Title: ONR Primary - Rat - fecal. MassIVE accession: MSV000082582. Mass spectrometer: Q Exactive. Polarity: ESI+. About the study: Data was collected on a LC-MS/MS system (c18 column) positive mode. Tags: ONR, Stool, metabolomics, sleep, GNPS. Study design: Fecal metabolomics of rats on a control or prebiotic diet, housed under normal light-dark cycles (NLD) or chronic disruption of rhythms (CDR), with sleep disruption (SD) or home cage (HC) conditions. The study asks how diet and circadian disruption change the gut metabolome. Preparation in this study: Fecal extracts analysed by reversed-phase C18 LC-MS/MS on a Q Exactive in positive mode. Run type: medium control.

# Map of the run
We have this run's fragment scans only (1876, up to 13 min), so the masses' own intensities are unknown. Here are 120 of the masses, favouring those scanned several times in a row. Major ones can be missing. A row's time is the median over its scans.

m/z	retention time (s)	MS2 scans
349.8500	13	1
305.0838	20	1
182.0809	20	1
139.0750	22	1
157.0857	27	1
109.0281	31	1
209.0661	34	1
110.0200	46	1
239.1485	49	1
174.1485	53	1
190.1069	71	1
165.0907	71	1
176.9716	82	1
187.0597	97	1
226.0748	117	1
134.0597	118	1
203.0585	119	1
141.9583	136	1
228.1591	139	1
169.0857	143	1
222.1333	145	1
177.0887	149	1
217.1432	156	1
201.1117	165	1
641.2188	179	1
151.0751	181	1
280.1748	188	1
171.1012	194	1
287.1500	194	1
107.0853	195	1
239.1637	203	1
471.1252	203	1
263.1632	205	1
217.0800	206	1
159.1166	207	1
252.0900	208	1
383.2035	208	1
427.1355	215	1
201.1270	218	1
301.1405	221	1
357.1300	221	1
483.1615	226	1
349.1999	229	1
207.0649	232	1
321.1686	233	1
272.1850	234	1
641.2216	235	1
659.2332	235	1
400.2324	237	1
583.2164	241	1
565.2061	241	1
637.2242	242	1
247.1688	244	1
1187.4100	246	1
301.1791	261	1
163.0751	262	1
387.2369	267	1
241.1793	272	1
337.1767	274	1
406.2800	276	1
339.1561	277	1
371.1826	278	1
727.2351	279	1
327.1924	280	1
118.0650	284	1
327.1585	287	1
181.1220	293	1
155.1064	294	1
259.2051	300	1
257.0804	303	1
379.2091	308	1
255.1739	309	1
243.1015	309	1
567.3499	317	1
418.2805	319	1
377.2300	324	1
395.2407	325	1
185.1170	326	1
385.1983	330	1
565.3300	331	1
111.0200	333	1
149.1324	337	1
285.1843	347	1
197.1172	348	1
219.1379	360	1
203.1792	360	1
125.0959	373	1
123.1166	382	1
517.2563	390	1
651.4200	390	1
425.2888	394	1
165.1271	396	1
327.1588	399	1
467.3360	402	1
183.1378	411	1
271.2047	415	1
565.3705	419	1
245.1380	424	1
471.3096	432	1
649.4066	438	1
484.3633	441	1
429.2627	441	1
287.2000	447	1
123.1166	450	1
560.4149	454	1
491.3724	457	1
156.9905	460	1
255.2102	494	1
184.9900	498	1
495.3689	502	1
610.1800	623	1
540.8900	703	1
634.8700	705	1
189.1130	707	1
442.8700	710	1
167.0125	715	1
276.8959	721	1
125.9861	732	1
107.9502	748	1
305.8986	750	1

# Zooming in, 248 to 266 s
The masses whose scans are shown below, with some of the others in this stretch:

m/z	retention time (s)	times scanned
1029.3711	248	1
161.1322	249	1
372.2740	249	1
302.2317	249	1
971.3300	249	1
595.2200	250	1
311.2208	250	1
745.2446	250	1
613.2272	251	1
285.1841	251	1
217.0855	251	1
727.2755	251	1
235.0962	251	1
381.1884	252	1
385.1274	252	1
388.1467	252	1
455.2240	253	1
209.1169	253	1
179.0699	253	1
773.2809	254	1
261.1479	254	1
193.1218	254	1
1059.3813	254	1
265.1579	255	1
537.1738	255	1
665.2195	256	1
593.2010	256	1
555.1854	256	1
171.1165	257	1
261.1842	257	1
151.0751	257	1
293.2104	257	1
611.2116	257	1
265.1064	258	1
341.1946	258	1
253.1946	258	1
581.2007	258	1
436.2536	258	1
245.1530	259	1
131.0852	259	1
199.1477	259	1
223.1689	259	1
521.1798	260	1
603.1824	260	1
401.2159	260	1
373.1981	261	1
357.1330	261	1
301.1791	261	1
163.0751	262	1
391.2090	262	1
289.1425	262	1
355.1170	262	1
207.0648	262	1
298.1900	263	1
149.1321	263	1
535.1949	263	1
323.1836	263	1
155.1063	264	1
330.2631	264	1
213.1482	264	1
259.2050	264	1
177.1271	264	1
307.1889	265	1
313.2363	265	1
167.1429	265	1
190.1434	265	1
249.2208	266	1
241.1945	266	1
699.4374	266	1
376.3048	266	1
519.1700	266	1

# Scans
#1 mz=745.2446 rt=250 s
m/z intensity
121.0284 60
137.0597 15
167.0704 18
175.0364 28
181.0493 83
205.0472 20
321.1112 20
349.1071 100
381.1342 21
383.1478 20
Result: By mass alone: 167.0704 C9H11O3+, 137.0597 C8H9O2+.

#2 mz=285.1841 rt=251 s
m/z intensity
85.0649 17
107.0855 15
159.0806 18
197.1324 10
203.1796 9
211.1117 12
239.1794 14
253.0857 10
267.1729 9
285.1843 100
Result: The ion is C19H25O2+. Confidence 1.00.
Peaks: 285.1843 C19H25O2+ (precursor) | 239.1794 C18H23+ (CH2O2 lost) | 211.1117 C15H15O+ (C4H10O lost) | 203.1796 C15H23+ (C4H2O2 lost) | 197.1324 C15H17+ (C4H8O2 lost) | 159.0806 C11H11O+ | 107.0855 C8H11+ | 85.0649 C5H9O+

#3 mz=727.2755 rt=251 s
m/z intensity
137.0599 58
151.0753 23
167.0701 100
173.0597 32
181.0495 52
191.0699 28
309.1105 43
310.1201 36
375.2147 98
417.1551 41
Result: By mass alone: 151.0753 C9H11O2+, 137.0599 C8H9O2+.

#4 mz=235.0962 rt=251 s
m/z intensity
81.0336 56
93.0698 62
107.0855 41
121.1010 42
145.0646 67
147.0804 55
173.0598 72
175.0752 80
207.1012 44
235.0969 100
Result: The ion is C13H15O4+. Confidence 1.00.
Peaks: 235.0969 C13H15O4+ (precursor) | 207.1012 C12H15O3+ (CO lost) | 175.0752 C11H11O2+ (C2H4O2 lost) | 173.0598 C11H9O2+ (C2H6O2 lost) | 147.0804 C10H11O+ (C3H4O3 lost) | 145.0646 C10H9O+ (C3H6O3 lost) | 121.1010 C9H13+ | 107.0855 C8H11+ | 93.0698 C7H9+ | 81.0336 C5H5O+

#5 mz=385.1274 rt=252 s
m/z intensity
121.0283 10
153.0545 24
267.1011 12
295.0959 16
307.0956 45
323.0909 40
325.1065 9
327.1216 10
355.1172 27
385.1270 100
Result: The ion is C21H21O7+. Confidence 1.00.
Peaks: 385.1270 C21H21O7+ (precursor) | 355.1172 C20H19O6+ (CH2O lost) | 327.1216 C19H19O5+ (C2H2O2 lost) | 325.1065 C19H17O5+ (C2H4O2 lost) | 323.0909 C19H15O5+ (C2H6O2 lost) | 307.0956 C19H15O4+ (C2H6O3 lost) | 295.0959 C18H15O4+ (C3H6O3 lost) | 267.1011 C17H15O3+ | 153.0545 C8H9O3+ | 121.0283 C7H5O2+

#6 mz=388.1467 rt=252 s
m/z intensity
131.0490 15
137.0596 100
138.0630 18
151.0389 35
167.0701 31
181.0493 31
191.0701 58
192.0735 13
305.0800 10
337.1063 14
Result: By mass alone: 137.0596 C8H9O2+.

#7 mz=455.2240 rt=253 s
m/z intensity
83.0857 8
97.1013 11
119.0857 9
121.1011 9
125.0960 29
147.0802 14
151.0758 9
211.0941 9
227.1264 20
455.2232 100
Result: Ion formula probably C21H36NaO9+. The call may need more than this one scan. Confidence 0.62.
Peaks: 455.2232 C21H36NaO9+ (precursor) | 211.0941 C9H16NaO4+ | 151.0758 C9H11O2+ | 147.0802 C10H11O+ | 125.0960 C8H13O+ | 121.1011 C9H13+ | 119.0857 C9H11+ | 97.1013 C7H13+ | 83.0857 C6H11+

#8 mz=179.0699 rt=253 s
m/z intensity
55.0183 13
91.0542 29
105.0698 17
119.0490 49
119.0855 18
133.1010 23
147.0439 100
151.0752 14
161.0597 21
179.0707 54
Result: The ion is C10H11O3+. Confidence 1.00. Class: Cinnamic acids and derivatives.
Peaks: 179.0707 C10H11O3+ (precursor) | 161.0597 C10H9O2+ (H2O lost) | 151.0752 C9H11O2+ (CO lost) | 147.0439 C9H7O2+ (CH4O lost) | 119.0490 C8H7O+ (C2H4O2 lost) | 105.0698 C8H9+ (C2H2O3 lost) | 91.0542 C7H7+ (C3H4O3 lost) | 55.0183 C3H3O+

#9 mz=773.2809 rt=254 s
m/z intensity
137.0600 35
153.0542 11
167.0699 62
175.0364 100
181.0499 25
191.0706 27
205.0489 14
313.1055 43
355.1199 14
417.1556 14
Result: Ion formula probably C42H45O14+. This scan alone may not settle the call. Confidence 0.78.
Peaks: 205.0489 C11H9O4+ | 191.0706 C11H11O3+ | 181.0499 C9H9O4+ | 167.0699 C9H11O3+ | 153.0542 C8H9O3+ | 137.0600 C8H9O2+

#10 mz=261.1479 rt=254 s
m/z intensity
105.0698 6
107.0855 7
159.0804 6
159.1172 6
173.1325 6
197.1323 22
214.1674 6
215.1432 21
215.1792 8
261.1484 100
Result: The ion is C16H21O3+. Confidence 1.00.
Peaks: 261.1484 C16H21O3+ (precursor) | 215.1432 C15H19O+ (CH2O2 lost) | 197.1323 C15H17+ (CH2O2 + H2O lost) | 173.1325 C13H17+ (C3H4O3 lost) | 159.1172 C12H15+ | 159.0804 C11H11O+ | 107.0855 C8H11+ | 105.0698 C8H9+

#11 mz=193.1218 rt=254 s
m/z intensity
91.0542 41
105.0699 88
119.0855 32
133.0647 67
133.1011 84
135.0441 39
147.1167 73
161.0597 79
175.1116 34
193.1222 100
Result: The ion is C12H17O2+. Confidence 1.00.
Peaks: 193.1222 C12H17O2+ (precursor) | 175.1116 C12H15O+ (H2O lost) | 147.1167 C11H15+ (CH2O2 lost) | 135.0441 C8H7O2+ (C4H10 lost) | 133.1011 C10H13+ (C2H4O2 lost) | 133.0647 C9H9O+ (C3H8O lost) | 119.0855 C9H11+ (C3H6O2 lost) | 105.0699 C8H9+ (C4H8O2 lost) | 91.0542 C7H7+

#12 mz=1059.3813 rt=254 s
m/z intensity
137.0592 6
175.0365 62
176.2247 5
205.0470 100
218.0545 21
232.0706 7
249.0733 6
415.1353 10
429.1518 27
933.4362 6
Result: Ion formula probably C53H64NaO21+. Confidence 0.58.
Peaks: 429.1518 C21H26NaO8+ | 415.1353 C20H24NaO8+ | 249.0733 C11H14NaO5+ | 218.0545 C10H11NaO4+• | 205.0470 C9H10NaO4+ | 175.0365 C8H8NaO3+ | 137.0592 C8H9O2+

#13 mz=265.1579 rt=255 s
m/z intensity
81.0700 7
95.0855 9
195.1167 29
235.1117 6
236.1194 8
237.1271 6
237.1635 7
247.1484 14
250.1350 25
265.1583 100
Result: The ion is C19H21O+. Confidence 1.00.
Peaks: 265.1583 C19H21O+ (precursor) | 250.1350 C18H18O+• | 247.1484 C19H19+ (H2O lost) | 237.1635 C18H21+ (CO lost) | 237.1271 C17H17O+ (C2H4 lost) | 236.1194 C17H16O+• | 235.1117 C17H15O+ (C2H6 lost) | 195.1167 C15H15+ (C4H6O lost) | 95.0855 C7H11+ | 81.0700 C6H9+

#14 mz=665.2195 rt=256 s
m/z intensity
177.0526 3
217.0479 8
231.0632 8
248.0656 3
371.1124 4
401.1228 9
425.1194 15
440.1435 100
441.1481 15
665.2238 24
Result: Likely formula C33H38O13 ([M+Na]+, ion C33H38NaO13+). Confidence 0.99. Class: Furanoid lignans.
Possible structures for C33H38O13 [M+Na]+ (probability): 23% HDPP-syringaresinol, COc1cc(C(=O)C(CO)Oc2c(OC)cc(C3OCC4C(c5cc(OC)c(O)c(OC)c5)OCC34)cc2OC)cc(OC)c1O (in silico) | 77% something else
Peaks: 665.2238 C33H38NaO13+ (precursor) | 440.1435 C22H25NaO8+• | 425.1194 C21H22NaO8+ | 401.1228 C21H21O8+ | 231.0632 C11H12NaO4+ | 217.0479 C10H10NaO4+

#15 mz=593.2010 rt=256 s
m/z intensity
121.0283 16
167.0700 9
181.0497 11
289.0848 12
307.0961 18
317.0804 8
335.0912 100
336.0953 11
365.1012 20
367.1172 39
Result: Ion formula probably C32H33O11+. Another ion of the same compound would help confirm this. Confidence 0.88.
Peaks: 367.1172 C21H19O6+ | 365.1012 C21H17O6+ | 335.0912 C20H15O5+ | 317.0804 C20H13O4+ | 307.0961 C19H15O4+ | 289.0848 C19H13O3+ | 181.0497 C9H9O4+ | 167.0700 C9H11O3+ | 121.0283 C7H5O2+

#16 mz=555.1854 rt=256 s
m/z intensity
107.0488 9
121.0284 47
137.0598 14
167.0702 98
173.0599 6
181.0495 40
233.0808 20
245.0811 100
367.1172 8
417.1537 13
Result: Likely formula C29H30O11 ([M+H]+, ion C29H31O11+). Confidence 0.97.
Peaks: 417.1537 C22H25O8+ | 367.1172 C21H19O6+ | 245.0811 C14H13O4+ | 233.0808 C13H13O4+ | 181.0495 C9H9O4+ | 173.0599 C11H9O2+ | 167.0702 C9H11O3+ | 137.0598 C8H9O2+ | 121.0284 C7H5O2+ | 107.0488 C7H7O+

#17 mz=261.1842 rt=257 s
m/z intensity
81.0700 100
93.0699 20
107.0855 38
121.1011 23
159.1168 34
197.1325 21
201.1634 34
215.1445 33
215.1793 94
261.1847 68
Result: The ion is C17H25O2+. Confidence 1.00.
Peaks: 261.1847 C17H25O2+ (precursor) | 215.1793 C16H23+ (CH2O2 lost) | 201.1634 C15H21+ (C2H4O2 lost) | 197.1325 C15H17+ | 159.1168 C12H15+ | 121.1011 C9H13+ | 107.0855 C8H11+ | 93.0699 C7H9+ | 81.0700 C6H9+

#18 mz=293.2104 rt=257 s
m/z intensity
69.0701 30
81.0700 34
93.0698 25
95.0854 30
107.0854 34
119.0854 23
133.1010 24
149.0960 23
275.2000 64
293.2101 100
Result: Likely formula C18H28O3 ([M+H]+, ion C18H29O3+). Confidence 0.79. Class: Fatty Acyls.
Peaks: 293.2101 C18H29O3+ (precursor) | 275.2000 C18H27O2+ (H2O lost) | 149.0960 C10H13O+ | 133.1010 C10H13+ | 119.0854 C9H11+ | 107.0854 C8H11+ | 95.0854 C7H11+ | 93.0698 C7H9+ | 81.0700 C6H9+ | 69.0701 C5H9+

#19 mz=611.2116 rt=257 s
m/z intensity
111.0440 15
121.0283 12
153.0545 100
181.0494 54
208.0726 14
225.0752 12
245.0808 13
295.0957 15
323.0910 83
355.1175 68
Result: Likely formula C32H34O12 ([M+H]+, ion C32H35O12+). Confidence 0.83.
Possible structures for C32H34O12 [M+H]+ (probability): 12% COc1cc(C(=O)C(CO)Oc2c(OC)cc(C3Oc4c(OC)cc(C=CC=O)cc4C3CO)cc2OC)cc(OC)c1O (in silico) | 88% something else
Peaks: 355.1175 C20H19O6+ | 323.0910 C19H15O5+ | 295.0957 C18H15O4+ | 245.0808 C14H13O4+ | 225.0752 C11H13O5+ | 208.0726 C11H12O4+• | 181.0494 C9H9O4+ | 153.0545 C8H9O3+ | 121.0283 C7H5O2+ | 111.0440 C6H7O2+

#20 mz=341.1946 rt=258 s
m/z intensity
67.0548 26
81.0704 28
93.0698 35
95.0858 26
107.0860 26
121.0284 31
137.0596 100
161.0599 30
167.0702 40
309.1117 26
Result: Ion formula probably C18H29O6+. Confidence 0.83.
Peaks: 167.0702 C9H11O3+ | 161.0599 C10H9O2+ | 137.0596 C8H9O2+ | 121.0284 C7H5O2+ | 107.0860 C8H11+ | 95.0858 C7H11+ | 93.0698 C7H9+ | 81.0704 C6H9+ | 67.0548 C5H7+

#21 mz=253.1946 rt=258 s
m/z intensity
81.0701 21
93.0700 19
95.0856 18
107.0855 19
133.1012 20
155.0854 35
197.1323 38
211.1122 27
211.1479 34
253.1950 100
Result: The ion is C19H25+. Confidence 1.00.
Possible structures (probability): 17% Dehydroepiandrosterone, CC12CCC3C(CC=C4CC(O)CCC43C)C1CCC2=O as [M+H-2H2O]+ | 7% C=C1CCCC2(C)c3ccc(C(C)C)cc3C(O)CC12 as [M+H-H2O]+ | 4% CC(C)c1ccc2c(c1)CCC1C(O)(CO)CCCC21C as [M+H-2H2O]+ | 4% 8-(4-propan-2-ylphenyl)tricyclo[5.2.1.02,6]decan-8-ol, CC(C)c1ccc(C2(O)CC3CC2C2CCCC32)cc1 as [M+H-H2O]+ | 68% something else
Peaks: 253.1950 C19H25+ (precursor) | 211.1479 C16H19+ (C3H6 lost) | 197.1323 C15H17+ (C4H8 lost) | 155.0854 C12H11+ (C7H14 lost) | 133.1012 C10H13+ | 107.0855 C8H11+ | 95.0856 C7H11+ | 93.0700 C7H9+ | 81.0701 C6H9+

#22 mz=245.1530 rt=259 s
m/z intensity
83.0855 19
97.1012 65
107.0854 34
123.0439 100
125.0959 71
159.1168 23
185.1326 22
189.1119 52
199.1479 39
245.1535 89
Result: The ion is C16H21O2+. Confidence 0.99.
Peaks: 245.1535 C16H21O2+ (precursor) | 199.1479 C15H19+ (CH2O2 lost) | 185.1326 C14H17+ (C2H4O2 lost) | 159.1168 C12H15+ (C4H6O2 lost) | 125.0959 C8H13O+ | 123.0439 C7H7O2+ | 107.0854 C8H11+ | 97.1012 C7H13+ | 83.0855 C6H11+

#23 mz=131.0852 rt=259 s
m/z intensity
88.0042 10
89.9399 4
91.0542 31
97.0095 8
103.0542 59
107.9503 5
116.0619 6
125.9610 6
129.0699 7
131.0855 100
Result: The ion is C10H11+. Confidence 1.00.
Peaks: 131.0855 C10H11+ (precursor) | 103.0542 C8H7+ (C2H4 lost) | 91.0542 C7H7+ (C3H4 lost)

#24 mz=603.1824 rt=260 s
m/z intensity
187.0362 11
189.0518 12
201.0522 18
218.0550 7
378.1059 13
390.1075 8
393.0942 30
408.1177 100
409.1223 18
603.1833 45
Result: Likely formula C31H32O11 ([M+Na]+, ion C31H32NaO11+). Confidence 0.99.
Possible structures for C31H32O11 [M+Na]+ (probability): 16% COc1cc(C(=O)C(CO)Oc2c(OC)cc(C3Oc4c(OC)cc(C=CC=O)cc4C3CO)cc2OC)ccc1O (in silico) | 84% something else
Peaks: 603.1833 C31H32NaO11+ (precursor) | 408.1177 C21H21NaO7+• | 393.0942 C20H18NaO7+ | 201.0522 C10H10NaO3+ | 189.0518 C9H10NaO3+ | 187.0362 C9H8NaO3+

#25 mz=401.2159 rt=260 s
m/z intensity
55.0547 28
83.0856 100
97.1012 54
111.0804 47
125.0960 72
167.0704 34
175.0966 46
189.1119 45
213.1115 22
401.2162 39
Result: Ion formula probably C20H33O8+. Confidence 0.70.
Peaks: 401.2162 C20H33O8+ (precursor) | 213.1115 C11H17O4+ | 189.1119 C9H17O4+ | 175.0966 C8H15O4+ | 167.0704 C9H11O3+ | 125.0960 C8H13O+ | 111.0804 C7H11O+ | 97.1012 C7H13+ | 83.0856 C6H11+ | 55.0547 C4H7+

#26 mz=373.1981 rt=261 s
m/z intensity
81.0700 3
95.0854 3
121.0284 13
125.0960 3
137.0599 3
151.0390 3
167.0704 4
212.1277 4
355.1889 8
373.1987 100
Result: Likely formula C20H30O5 ([M+Na]+, ion C20H30NaO5+). Confidence 0.97.
Peaks: 373.1987 C20H30NaO5+ (precursor) | 355.1889 C20H28NaO4+ (H2O lost) | 167.0704 C9H11O3+ | 151.0390 C8H7O3+ | 137.0599 C8H9O2+ | 125.0960 C8H13O+ | 121.0284 C7H5O2+ | 95.0854 C7H11+ | 81.0700 C6H9+

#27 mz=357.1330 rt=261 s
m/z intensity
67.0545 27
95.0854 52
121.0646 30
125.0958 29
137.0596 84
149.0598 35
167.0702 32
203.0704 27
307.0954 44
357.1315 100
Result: The ion is C20H21O6+. Confidence 1.00.
Peaks: 357.1315 C20H21O6+ (precursor) | 307.0954 C19H15O4+ | 203.0704 C12H11O3+ | 167.0702 C9H11O3+ | 149.0598 C9H9O2+ | 137.0596 C8H9O2+ | 125.0958 C8H13O+ | 121.0646 C8H9O+ | 95.0854 C7H11+ | 67.0545 C5H7+

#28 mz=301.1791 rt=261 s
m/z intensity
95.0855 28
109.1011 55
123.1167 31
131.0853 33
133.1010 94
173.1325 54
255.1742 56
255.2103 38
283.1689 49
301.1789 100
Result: The ion is C19H25O3+. Confidence 1.00.
Peaks: 301.1789 C19H25O3+ (precursor) | 283.1689 C19H23O2+ (H2O lost) | 255.1742 C18H23O+ (CH2O2 lost) | 173.1325 C13H17+ | 133.1010 C10H13+ | 131.0853 C10H11+ | 123.1167 C9H15+ | 109.1011 C8H13+ | 95.0855 C7H11+

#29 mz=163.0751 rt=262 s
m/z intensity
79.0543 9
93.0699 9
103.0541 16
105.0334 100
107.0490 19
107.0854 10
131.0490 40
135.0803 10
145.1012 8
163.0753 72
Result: The ion is C10H11O2+. Confidence 1.00.
Peaks: 163.0753 C10H11O2+ (precursor) | 135.0803 C9H11O+ (CO lost) | 131.0490 C9H7O+ (CH4O lost) | 107.0854 C8H11+ (C2O2 lost) | 107.0490 C7H7O+ (C3H4O lost) | 105.0334 C7H5O+ (C3H6O lost) | 103.0541 C8H7+ (C2H4O2 lost) | 93.0699 C7H9+ (C3H2O2 lost) | 79.0543 C6H7+ (C4H4O2 lost)

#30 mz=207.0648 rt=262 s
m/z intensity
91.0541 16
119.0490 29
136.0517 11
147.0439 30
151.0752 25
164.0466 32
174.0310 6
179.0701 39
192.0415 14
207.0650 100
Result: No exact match. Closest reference: 3,4-Dimethoxycinnamic acid, COc1ccc(C=CC(=O)O)cc1OC ([M+H-H2O]+ 191.0703), shifted by +15.9949 (+O). That gives C11H11O4+. The formula is firmer than the structure.
Peaks: 207.0650 C11H11O4+ (precursor) | 192.0415 C10H8O4+• | 179.0701 C10H11O3+ (CO lost) | 164.0466 C9H8O3+• | 151.0752 C9H11O2+ (C2O2 lost) | 147.0439 C9H7O2+ (C2H4O2 lost) | 136.0517 C8H8O2+• | 119.0490 C8H7O+ (C3H4O3 lost) | 91.0541 C7H7+

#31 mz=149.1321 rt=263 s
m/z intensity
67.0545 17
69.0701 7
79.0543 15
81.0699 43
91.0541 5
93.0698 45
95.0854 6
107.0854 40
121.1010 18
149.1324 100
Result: The ion is C11H17+. Confidence 1.00.
Peaks: 149.1324 C11H17+ (precursor) | 121.1010 C9H13+ (C2H4 lost) | 107.0854 C8H11+ (C3H6 lost) | 95.0854 C7H11+ (C4H6 lost) | 93.0698 C7H9+ (C4H8 lost) | 91.0541 C7H7+ (C4H10 lost) | 81.0699 C6H9+ (C5H8 lost) | 79.0543 C6H7+ (C5H10 lost) | 69.0701 C5H9+ (C6H8 lost) | 67.0545 C5H7+ (C6H10 lost)

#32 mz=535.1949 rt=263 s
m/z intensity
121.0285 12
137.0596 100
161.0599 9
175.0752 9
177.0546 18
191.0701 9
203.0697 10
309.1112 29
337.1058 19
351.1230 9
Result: Tentatively COc1cc(C2Oc3c(OC)cc(C4Oc5c(OC)cc(C=CC=O)cc5C4CO)cc3C2CO)ccc1O or a related isomer (C30H30O9, [M+H]+). Confidence 0.51.
Possible structures for C30H30O9 [M+H]+ (probability): 25% COc1cc(C2Oc3c(OC)cc(C4Oc5c(OC)cc(C=CC=O)cc5C4CO)cc3C2CO)ccc1O | 75% something else
Peaks: 351.1230 C21H19O5+ | 337.1058 C20H17O5+ | 309.1112 C19H17O4+ | 203.0697 C12H11O3+ | 191.0701 C11H11O3+ | 177.0546 C10H9O3+ | 175.0752 C11H11O2+ | 161.0599 C10H9O2+ | 137.0596 C8H9O2+ | 121.0285 C7H5O2+

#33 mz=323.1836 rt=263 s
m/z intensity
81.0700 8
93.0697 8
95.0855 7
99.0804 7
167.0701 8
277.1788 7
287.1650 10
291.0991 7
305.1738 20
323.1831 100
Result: Neutral losses: H2O to 305.1738, CH2O2 to 277.1788. By mass alone: 99.0804 C6H11O+, 95.0855 C7H11+, 93.0697 C7H9+, 81.0700 C6H9+. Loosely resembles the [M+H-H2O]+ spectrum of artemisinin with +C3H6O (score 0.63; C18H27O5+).

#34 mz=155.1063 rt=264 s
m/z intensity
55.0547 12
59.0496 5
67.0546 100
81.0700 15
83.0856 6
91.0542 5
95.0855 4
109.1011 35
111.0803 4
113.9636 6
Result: The ion is C9H15O2+. Confidence 1.00.
Peaks: 109.1011 C8H13+ (CH2O2 lost) | 95.0855 C7H11+ (C2H4O2 lost) | 91.0542 C7H7+ | 83.0856 C6H11+ (C3H4O2 lost) | 81.0700 C6H9+ (C3H6O2 lost) | 67.0546 C5H7+ (C4H8O2 lost) | 59.0496 C3H7O+ (C6H8O lost) | 55.0547 C4H7+

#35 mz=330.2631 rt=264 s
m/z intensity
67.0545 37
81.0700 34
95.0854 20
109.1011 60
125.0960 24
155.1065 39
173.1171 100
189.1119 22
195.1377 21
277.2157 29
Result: Likely formula C18H32O4 ([M+NH4]+, ion C18H36NO4+). Confidence 0.96.
Peaks: 277.2157 C18H29O2+ (2 H2O + NH3 lost) | 189.1119 C9H17O4+ | 173.1171 C9H17O3+ | 155.1065 C9H15O2+ | 125.0960 C8H13O+ | 109.1011 C8H13+ | 95.0854 C7H11+ | 81.0700 C6H9+ | 67.0545 C5H7+

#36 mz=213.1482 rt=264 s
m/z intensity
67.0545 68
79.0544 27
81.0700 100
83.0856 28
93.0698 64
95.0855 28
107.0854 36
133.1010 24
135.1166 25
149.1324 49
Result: The ion is C12H21O3+. Confidence 1.00.
Peaks: 149.1324 C11H17+ (CH2O2 + H2O lost) | 135.1166 C10H15+ (C2H6O3 lost) | 133.1010 C10H13+ | 107.0854 C8H11+ | 95.0855 C7H11+ | 93.0698 C7H9+ | 83.0856 C6H11+ | 81.0700 C6H9+ | 79.0544 C6H7+ | 67.0545 C5H7+

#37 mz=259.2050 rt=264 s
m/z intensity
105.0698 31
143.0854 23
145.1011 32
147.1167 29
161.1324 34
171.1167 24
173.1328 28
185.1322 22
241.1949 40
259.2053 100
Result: The ion is C18H27O+. Confidence 1.00.
Peaks: 259.2053 C18H27O+ (precursor) | 241.1949 C18H25+ (H2O lost) | 185.1322 C14H17+ (C4H10O lost) | 173.1328 C13H17+ (C5H10O lost) | 171.1167 C13H15+ (C5H12O lost) | 161.1324 C12H17+ (C6H10O lost) | 147.1167 C11H15+ | 145.1011 C11H13+ | 143.0854 C11H11+ | 105.0698 C8H9+

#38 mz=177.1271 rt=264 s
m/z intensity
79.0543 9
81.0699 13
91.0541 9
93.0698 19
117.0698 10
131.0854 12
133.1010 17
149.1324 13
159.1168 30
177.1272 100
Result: The ion is C12H17O+. Confidence 1.00.
Peaks: 177.1272 C12H17O+ (precursor) | 159.1168 C12H15+ (H2O lost) | 149.1324 C11H17+ (CO lost) | 133.1010 C10H13+ (C2H4O lost) | 131.0854 C10H11+ (C2H6O lost) | 117.0698 C9H9+ (C3H8O lost) | 93.0698 C7H9+ (C5H8O lost) | 91.0541 C7H7+ (C5H10O lost) | 81.0699 C6H9+ (C6H8O lost) | 79.0543 C6H7+ (C6H10O lost)

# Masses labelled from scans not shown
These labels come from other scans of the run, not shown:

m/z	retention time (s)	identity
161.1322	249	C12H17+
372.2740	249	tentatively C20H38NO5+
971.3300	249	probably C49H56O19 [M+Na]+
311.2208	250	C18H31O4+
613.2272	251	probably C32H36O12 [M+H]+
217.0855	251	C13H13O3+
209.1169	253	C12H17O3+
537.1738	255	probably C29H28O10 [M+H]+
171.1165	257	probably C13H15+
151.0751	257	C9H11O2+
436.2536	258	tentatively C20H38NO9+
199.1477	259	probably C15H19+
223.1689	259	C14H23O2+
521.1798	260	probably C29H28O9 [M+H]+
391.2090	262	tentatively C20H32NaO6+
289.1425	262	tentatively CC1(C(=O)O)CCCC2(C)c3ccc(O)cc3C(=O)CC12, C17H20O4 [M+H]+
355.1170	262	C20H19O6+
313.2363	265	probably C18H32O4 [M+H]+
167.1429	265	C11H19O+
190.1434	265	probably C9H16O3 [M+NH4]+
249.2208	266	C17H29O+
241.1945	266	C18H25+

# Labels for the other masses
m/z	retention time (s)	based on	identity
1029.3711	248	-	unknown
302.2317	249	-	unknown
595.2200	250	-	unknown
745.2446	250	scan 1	unknown
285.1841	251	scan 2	C19H25O2+
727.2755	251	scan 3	unknown
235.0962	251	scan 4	C13H15O4+
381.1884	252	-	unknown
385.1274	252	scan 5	C21H21O7+
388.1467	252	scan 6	unknown
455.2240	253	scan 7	tentatively C21H36NaO9+
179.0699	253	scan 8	C10H11O3+
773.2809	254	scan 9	tentatively C42H45O14+
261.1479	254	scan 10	C16H21O3+
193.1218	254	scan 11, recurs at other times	C12H17O2+ (perhaps background, or a peak's tail)
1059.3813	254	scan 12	tentatively C53H64NaO21+
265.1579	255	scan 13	C19H21O+
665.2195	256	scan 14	probably C33H38O13 [M+Na]+
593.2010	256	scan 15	tentatively C32H33O11+
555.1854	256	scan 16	probably C29H30O11 [M+H]+
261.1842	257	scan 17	C17H25O2+
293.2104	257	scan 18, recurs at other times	probably C18H28O3 [M+H]+ (perhaps background, or a peak's tail)
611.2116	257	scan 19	probably C32H34O12 [M+H]+
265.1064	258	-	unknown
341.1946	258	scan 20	tentatively C18H29O6+
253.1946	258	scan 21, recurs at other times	C19H25+ (perhaps background, or a peak's tail)
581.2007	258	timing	probably [M+H]+ of the molecule that gives 603.1824 (C31H32O11)
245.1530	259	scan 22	C16H21O2+
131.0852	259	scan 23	C10H11+
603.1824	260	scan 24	probably C31H32O11 [M+Na]+
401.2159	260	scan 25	tentatively C20H33O8+
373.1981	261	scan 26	probably C20H30O5 [M+Na]+
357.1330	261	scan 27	C20H21O6+
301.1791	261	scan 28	C19H25O3+
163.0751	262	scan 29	C10H11O2+
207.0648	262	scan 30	C11H11O4+
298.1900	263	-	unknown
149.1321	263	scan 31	C11H17+
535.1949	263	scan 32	tentatively COc1cc(C2Oc3c(OC)cc(C4Oc5c(OC)cc(C=CC=O)cc5C4CO)cc3C2CO)ccc1O or an isomer, C30H30O9 [M+H]+
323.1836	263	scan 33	unknown
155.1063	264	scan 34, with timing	probably [M+H-H2O]+ of the molecule that gives 190.1434 (C9H16O3)
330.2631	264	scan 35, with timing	probably [M+NH4]+ of the molecule that gives 313.2363 (C18H32O4)
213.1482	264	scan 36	C12H21O3+
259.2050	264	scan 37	C18H27O+
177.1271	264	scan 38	C12H17O+
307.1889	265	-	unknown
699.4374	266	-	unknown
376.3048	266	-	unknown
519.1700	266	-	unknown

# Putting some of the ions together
- At 260 s, 2 masses probably come from one molecule, C31H32O11: 603.1824 [M+Na]+ and 581.2007 [M+H]+.
- At 265 s, 2 masses probably come from one molecule, C18H32O4: 313.2363 [M+H]+ and 330.2631 [M+NH4]+.
- At 265 s, 2 masses probably come from one molecule, C9H16O3: 190.1434 [M+NH4]+ and 155.1063 [M+H-H2O]+.